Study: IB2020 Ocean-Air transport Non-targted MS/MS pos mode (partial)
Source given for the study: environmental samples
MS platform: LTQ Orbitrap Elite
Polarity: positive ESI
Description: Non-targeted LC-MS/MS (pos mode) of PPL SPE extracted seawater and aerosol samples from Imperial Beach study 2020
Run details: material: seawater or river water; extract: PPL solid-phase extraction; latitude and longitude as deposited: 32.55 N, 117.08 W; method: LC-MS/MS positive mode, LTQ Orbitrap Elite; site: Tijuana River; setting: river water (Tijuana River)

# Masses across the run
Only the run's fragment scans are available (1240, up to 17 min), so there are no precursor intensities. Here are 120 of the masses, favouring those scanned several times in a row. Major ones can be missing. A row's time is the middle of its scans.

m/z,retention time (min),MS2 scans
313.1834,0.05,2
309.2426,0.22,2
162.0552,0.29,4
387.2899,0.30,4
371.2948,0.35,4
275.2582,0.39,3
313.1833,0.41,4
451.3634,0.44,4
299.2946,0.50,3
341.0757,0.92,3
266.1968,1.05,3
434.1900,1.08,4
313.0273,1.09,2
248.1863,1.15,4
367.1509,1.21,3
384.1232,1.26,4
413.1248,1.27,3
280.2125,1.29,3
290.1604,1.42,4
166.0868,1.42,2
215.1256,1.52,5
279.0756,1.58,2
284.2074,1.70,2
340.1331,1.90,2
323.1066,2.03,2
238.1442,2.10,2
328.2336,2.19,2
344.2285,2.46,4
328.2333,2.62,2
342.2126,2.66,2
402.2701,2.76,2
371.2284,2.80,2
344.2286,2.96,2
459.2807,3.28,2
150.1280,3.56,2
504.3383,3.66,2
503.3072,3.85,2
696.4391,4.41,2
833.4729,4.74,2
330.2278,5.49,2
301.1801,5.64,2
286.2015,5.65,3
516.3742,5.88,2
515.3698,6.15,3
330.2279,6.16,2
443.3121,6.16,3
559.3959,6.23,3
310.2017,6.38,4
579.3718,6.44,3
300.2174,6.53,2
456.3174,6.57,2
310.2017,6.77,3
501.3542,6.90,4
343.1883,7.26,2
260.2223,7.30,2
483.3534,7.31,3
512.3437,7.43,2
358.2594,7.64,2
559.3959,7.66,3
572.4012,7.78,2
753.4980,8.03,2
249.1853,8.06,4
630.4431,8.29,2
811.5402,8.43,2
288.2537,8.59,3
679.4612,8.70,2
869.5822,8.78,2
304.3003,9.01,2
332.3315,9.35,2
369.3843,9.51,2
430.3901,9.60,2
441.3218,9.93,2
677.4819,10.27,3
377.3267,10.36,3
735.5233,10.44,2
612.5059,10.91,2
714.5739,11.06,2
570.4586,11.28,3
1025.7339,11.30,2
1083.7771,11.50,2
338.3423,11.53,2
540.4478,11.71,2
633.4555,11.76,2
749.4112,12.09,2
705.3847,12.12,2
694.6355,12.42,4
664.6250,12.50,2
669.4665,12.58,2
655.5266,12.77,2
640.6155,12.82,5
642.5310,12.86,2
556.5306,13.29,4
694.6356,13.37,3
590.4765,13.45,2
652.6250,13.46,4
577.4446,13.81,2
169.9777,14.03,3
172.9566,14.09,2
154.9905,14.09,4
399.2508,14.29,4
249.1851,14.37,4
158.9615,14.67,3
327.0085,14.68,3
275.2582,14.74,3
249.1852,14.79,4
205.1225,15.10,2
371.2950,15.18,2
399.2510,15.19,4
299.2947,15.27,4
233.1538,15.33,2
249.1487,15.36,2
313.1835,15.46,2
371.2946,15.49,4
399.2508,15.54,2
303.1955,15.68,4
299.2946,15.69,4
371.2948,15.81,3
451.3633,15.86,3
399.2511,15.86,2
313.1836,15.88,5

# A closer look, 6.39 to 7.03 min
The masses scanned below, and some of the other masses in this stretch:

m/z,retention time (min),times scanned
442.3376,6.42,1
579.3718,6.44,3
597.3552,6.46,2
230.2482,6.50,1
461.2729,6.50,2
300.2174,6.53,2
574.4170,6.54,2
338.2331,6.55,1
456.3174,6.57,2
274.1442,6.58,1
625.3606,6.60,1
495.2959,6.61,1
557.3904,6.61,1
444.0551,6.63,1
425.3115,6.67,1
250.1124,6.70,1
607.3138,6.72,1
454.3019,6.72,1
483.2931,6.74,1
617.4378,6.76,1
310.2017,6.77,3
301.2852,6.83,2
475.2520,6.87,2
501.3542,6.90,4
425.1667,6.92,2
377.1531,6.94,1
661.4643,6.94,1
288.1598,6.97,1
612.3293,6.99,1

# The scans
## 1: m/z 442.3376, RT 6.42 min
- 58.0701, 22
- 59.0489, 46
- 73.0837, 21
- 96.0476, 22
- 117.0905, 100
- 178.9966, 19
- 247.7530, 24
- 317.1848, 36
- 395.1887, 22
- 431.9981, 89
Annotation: [M+NH4]+ of C21H44O8; a weak lead is PPG (7), CC(O)COC(C)COC(C)COC(C)COC(C)COC(C)COC(C)CO or something close to it.

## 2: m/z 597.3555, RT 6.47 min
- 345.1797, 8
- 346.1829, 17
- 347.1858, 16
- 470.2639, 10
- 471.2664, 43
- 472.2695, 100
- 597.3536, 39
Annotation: Likely formula C33H46N4O6 ([M+H]+, ion C33H47N4O6+). What was isolated is the M+2 isotope of that ion. (p = 0.73)

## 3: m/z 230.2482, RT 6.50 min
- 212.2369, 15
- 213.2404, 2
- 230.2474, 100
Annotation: Likely formula C14H31NO ([M+H]+, ion C14H32NO+). (p = 0.97).
Annotated peaks:
  230.2474: precursor
  212.2369: C14H30N+ (H2O lost)

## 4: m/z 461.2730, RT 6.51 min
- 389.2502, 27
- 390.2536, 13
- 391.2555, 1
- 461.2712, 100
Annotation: Likely formula C21H42O9 ([M+Na]+, ion C21H42NaO9+). (p = 0.78).
Possible structures for C21H42O9 [M+Na]+ (probability):
  CC(O)COC(C)COC(C)COC(C)COC(C)COC(C)COCCC(=O)O: 0.24
  CC(O)COC(C)COC(C)COC(C)COC(C)COC(C)COC(C)C(=O)O (in silico): 0.11
  none of these: 0.65
Annotated peaks:
  461.2712: precursor
  389.2502: C18H38NaO7+ (C3H4O2 lost)

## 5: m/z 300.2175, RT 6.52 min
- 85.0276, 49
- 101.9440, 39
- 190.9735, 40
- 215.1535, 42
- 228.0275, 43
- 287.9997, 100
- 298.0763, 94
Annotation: Ion formula C16H30NO4+; adduct and structure open. A better scan would help confirm this.

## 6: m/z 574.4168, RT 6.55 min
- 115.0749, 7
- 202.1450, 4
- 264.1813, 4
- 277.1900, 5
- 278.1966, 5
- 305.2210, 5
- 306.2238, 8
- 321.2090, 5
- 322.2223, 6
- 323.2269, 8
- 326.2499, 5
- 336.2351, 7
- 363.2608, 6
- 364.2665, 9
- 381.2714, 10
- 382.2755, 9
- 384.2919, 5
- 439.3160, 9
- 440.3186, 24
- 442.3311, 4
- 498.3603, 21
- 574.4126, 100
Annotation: Ion formula probably C27H60NO11+. A better scan would help confirm this.

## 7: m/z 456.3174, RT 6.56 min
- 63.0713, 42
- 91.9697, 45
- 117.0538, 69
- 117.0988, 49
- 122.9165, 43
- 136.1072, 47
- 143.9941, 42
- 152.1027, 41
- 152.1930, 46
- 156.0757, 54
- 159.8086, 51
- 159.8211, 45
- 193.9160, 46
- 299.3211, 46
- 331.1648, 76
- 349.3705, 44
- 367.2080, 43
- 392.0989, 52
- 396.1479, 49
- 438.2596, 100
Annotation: Elutes with scan 4, and the two masses fit one molecule, C21H42O9, as [M+Na]+ there and [M+NH4]+ here. So this ion is probably C21H46NO9+.

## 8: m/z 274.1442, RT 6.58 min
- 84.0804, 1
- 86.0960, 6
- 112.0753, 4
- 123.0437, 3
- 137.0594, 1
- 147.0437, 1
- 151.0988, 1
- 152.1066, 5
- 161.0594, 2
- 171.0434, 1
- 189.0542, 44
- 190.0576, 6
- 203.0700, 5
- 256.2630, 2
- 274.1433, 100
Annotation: Tentatively O=C(C=CC=Cc1ccc(O)c(O)c1)N1CCCCC1 (C16H19NO3, [M+H]+). (p = 0.65).
Possible structures for C16H19NO3 [M+H]+ (probability):
  O=C(C=CC=Cc1ccc(O)c(O)c1)N1CCCCC1: 0.65
  none of these: 0.35
Annotated peaks:
  274.1433: precursor
  203.0700: C12H11O3+ (C4H9N lost)
  189.0542: C11H9O3+ (C5H11N lost)
  161.0594: C10H9O2+
  152.1066: C9H14NO+
  123.0437: C7H7O2+
  112.0753: C6H10NO+
  86.0960: C5H12N+

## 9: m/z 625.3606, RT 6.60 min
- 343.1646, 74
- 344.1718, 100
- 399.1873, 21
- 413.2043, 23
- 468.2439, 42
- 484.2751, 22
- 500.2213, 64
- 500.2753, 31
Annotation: Ion formula probably C34H49N4O7+. A better scan would help confirm this. (p = 0.74).
Annotated peaks:
  413.2043: C23H29N2O5+
  399.1873: C17H27N4O7+
  344.1718: C19H24N2O4+•
  343.1646: C19H23N2O4+

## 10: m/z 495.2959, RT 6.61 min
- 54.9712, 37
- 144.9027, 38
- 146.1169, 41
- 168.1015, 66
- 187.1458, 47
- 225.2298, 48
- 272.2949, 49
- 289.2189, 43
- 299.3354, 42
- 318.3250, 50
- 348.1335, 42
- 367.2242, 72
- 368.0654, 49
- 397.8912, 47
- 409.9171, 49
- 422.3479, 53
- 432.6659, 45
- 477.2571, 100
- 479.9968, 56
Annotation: Ion formula probably C27H43O8+. A better scan would help confirm this.

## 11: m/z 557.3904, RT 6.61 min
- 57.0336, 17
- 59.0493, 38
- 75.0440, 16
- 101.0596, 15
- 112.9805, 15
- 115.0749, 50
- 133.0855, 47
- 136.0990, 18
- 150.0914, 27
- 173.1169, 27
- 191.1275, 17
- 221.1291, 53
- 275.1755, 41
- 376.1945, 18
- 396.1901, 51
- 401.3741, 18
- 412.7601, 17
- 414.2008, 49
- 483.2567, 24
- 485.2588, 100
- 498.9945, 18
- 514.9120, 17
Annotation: Ion formula C27H57O11+; adduct and structure open. A better scan would help confirm this.

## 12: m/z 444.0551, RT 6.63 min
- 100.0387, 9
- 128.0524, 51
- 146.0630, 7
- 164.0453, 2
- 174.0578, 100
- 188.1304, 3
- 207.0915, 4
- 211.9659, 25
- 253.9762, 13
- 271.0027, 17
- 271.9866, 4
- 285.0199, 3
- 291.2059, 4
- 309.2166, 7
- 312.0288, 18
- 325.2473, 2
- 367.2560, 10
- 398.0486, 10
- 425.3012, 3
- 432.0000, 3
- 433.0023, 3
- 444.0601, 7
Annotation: Likely Cc1onc(-c2c(Cl)cccc2Cl)c1C(=O)NCC1NC(C(=O)O)C(C)(C)S1 (C18H19Cl2N3O4S, [M+H]+). (p = 0.73). Class: Carboxylic acids and derivatives.
Possible structures for C18H19Cl2N3O4S [M+H]+ (probability):
  Cc1onc(-c2c(Cl)cccc2Cl)c1C(=O)NCC1NC(C(=O)O)C(C)(C)S1: 0.73
  none of these: 0.27
Annotated peaks:
  398.0486: C17H18Cl2N3O2S+ (CH2O2 lost)
  312.0288: C13H12Cl2N3O2+
  271.0027: C11H9Cl2N2O2+
  211.9659: C9H4Cl2NO+
  174.0578: C7H12NO2S+
  146.0630: C6H12NOS+
  128.0524: C6H10NS+
  100.0387: C4H6NO2+

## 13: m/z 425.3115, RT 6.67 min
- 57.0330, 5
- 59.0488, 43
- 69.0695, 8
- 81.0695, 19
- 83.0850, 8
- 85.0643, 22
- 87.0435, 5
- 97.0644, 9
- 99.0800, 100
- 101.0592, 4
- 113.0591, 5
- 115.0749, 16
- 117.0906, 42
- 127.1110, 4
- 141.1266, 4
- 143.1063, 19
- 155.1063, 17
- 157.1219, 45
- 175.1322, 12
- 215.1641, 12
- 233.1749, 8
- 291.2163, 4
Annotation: [M+H]+ of C21H44O8; a weak lead is PPG (7), CC(O)COC(C)COC(C)COC(C)COC(C)COC(C)COC(C)CO or something close to it. (p = 0.57).
Possible structures for C21H44O8 [M+H]+ (probability):
  PPG (7), CC(O)COC(C)COC(C)COC(C)COC(C)COC(C)COC(C)CO: 0.10
  none of these: 0.90
Annotated peaks:
  291.2163: C15H31O5+
  233.1749: C12H25O4+
  215.1641: C12H23O3+
  175.1322: C9H19O3+
  157.1219: C9H17O2+
  155.1063: C9H15O2+
  143.1063: C8H15O2+
  141.1266: C9H17O+
  117.0906: C6H13O2+
  115.0749: C6H11O2+
  113.0591: C6H9O2+
  101.0592: C5H9O2+
  99.0800: C6H11O+
  97.0644: C6H9O+
  87.0435: C4H7O2+
  85.0643: C5H9O+
  83.0850: C6H11+
  81.0695: C6H9+
  69.0695: C5H9+
  59.0488: C3H7O+
  57.0330: C3H5O+

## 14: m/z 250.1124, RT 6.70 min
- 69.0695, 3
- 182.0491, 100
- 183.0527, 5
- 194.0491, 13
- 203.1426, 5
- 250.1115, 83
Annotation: Tentatively N-(3-methylbut-2-enyl)-2-methylsulfanyl-7H-purin-6-amine, CSc1nc(NCC=C(C)C)c2[nH]cnc2n1 (C11H15N5S, [M+H]+). (p = 0.61).
Possible structures for C11H15N5S [M+H]+ (probability):
  N-(3-methylbut-2-enyl)-2-methylsulfanyl-7H-purin-6-amine, CSc1nc(NCC=C(C)C)c2[nH]cnc2n1: 0.61
  none of these: 0.39
Annotated peaks:
  250.1115: precursor
  194.0491: C7H8N5S+ (C4H8 lost)
  182.0491: C6H8N5S+ (C5H8 lost)

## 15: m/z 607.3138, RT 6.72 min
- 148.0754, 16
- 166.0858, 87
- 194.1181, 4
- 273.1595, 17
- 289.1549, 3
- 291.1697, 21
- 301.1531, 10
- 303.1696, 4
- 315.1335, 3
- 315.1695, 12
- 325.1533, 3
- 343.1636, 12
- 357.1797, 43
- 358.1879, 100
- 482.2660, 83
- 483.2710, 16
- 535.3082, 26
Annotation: Ion formula probably C33H43N4O7+. (p = 0.87). Class: Tetrapyrroles and derivatives. A better scan would help confirm this.
Annotated peaks:
  358.1879: C20H26N2O4+•
  357.1797: C20H25N2O4+
  343.1636: C19H23N2O4+
  315.1695: C18H23N2O3+
  303.1696: C17H23N2O3+
  301.1531: C17H21N2O3+
  291.1697: C16H23N2O3+
  273.1595: C16H21N2O2+
  166.0858: C9H12NO2+
  148.0754: C9H10NO+

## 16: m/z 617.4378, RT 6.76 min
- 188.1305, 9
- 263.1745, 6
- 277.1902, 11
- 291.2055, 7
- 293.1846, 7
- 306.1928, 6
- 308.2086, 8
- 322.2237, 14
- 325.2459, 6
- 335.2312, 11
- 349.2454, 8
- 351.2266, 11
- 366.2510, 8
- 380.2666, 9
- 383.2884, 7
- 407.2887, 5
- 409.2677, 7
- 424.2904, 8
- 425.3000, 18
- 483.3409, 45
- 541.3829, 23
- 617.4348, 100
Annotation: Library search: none. Formula: undetermined.

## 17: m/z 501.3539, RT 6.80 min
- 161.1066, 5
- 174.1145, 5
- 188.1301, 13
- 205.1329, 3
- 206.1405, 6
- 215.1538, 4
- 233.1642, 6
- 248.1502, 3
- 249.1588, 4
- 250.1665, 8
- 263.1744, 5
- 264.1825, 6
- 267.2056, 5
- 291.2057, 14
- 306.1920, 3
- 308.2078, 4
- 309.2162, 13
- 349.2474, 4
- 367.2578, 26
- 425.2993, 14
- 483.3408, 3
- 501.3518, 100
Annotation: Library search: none. Formula: undetermined. Precursor loses H2O to 483.3408. Small ions: 161.1066 C10H13N2+.

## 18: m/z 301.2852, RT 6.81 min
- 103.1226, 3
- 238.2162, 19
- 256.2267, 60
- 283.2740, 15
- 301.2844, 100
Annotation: Likely formula C17H36N2O2 ([M+H]+, ion C17H37N2O2+). (p = 0.88).
Annotated peaks:
  301.2844: precursor
  283.2740: C17H35N2O+ (H2O lost)
  256.2267: C15H30NO2+ (C2H7N lost)
  238.2162: C15H28NO+
  103.1226: C5H15N2+

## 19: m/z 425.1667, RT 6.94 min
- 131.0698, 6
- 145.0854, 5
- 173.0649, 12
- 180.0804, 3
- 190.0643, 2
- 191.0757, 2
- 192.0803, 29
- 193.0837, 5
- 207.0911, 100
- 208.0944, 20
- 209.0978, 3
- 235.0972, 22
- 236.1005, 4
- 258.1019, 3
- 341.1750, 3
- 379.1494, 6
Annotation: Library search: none. Formula: undetermined. Small ions: 145.0854 C7H13O3+, 131.0698 C6H11O3+.

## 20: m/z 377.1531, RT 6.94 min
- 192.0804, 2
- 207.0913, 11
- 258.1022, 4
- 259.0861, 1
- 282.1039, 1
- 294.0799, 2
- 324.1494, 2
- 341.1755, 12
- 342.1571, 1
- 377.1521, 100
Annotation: Ion formula probably C22H22ClN4+. (p = 0.57).
Annotated peaks:
  377.1521: precursor
  341.1755: C22H21N4+ (HCl lost)
  282.1039: C18H17ClN+ (C4H5N3 lost)
  258.1022: C17H12N3+
  207.0913: C14H11N2+
  192.0804: C14H10N+

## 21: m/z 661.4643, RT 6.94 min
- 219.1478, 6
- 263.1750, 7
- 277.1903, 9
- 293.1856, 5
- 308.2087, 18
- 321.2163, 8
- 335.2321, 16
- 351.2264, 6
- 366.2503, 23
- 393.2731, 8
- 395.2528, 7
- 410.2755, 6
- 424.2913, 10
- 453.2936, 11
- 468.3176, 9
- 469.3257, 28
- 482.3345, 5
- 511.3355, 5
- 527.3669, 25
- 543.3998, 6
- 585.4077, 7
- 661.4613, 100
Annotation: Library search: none. Formula: undetermined.

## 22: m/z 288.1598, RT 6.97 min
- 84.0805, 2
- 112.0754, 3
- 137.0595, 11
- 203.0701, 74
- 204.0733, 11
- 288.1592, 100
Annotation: Ion formula C17H22NO3+; adduct and structure open. (p = 1.00).
Annotated peaks:
  288.1592: precursor
  203.0701: C12H11O3+ (C5H11N lost)
  137.0595: C8H9O2+
  112.0754: C6H10NO+

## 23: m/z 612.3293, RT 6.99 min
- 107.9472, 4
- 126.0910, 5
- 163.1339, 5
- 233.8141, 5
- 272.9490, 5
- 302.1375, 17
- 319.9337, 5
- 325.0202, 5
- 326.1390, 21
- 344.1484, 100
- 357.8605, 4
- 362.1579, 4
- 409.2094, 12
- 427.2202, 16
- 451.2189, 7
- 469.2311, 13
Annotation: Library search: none. Candidate ion formulas, none certain: C33H46N3O8+ 0.10. Small ions: 126.0910 C7H12NO+.

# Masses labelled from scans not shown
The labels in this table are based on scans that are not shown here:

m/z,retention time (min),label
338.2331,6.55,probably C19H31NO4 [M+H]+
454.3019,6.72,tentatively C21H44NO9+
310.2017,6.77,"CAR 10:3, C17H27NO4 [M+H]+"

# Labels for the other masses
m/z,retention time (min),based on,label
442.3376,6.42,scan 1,"tentatively PPG (7) or an isomer, C21H44O8 [M+NH4]+, usually a lab contaminant"
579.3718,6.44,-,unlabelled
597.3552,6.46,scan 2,perhaps an isotope peak of C33H47N4O6+
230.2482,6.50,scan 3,probably C14H31NO [M+H]+
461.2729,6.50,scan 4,probably C21H42O9 [M+Na]+
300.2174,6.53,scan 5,probably C16H30NO4+
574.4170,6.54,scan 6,tentatively C27H60NO11+
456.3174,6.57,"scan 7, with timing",probably [M+NH4]+ of the molecule that gives 461.2729 (C21H42O9)
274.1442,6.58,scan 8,"tentatively O=C(C=CC=Cc1ccc(O)c(O)c1)N1CCCCC1, C16H19NO3 [M+H]+"
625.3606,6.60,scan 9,tentatively C34H49N4O7+
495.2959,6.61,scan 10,tentatively C27H43O8+
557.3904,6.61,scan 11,probably C27H57O11+
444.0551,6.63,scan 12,"likely Cc1onc(-c2c(Cl)cccc2Cl)c1C(=O)NCC1NC(C(=O)O)C(C)(C)S1, C18H19Cl2N3O4S [M+H]+"
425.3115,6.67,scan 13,"tentatively PPG (7) or an isomer, C21H44O8 [M+H]+, usually a lab contaminant"
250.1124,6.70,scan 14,"tentatively N-(3-methylbut-2-enyl)-2-methylsulfanyl-7H-purin-6-amine, C11H15N5S [M+H]+"
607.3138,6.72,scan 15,tentatively C33H43N4O7+
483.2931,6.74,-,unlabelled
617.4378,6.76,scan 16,unlabelled
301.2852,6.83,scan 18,probably C17H36N2O2 [M+H]+
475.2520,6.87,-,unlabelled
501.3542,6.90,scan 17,unlabelled
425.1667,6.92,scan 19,unlabelled
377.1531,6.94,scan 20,tentatively C22H22ClN4+
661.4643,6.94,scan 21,unlabelled
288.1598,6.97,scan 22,C17H22NO3+
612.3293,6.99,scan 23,unlabelled

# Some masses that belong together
- At 6.50 min, 2 masses probably come from one molecule, C21H42O9: 461.2729 [M+Na]+ and 456.3174 [M+NH4]+.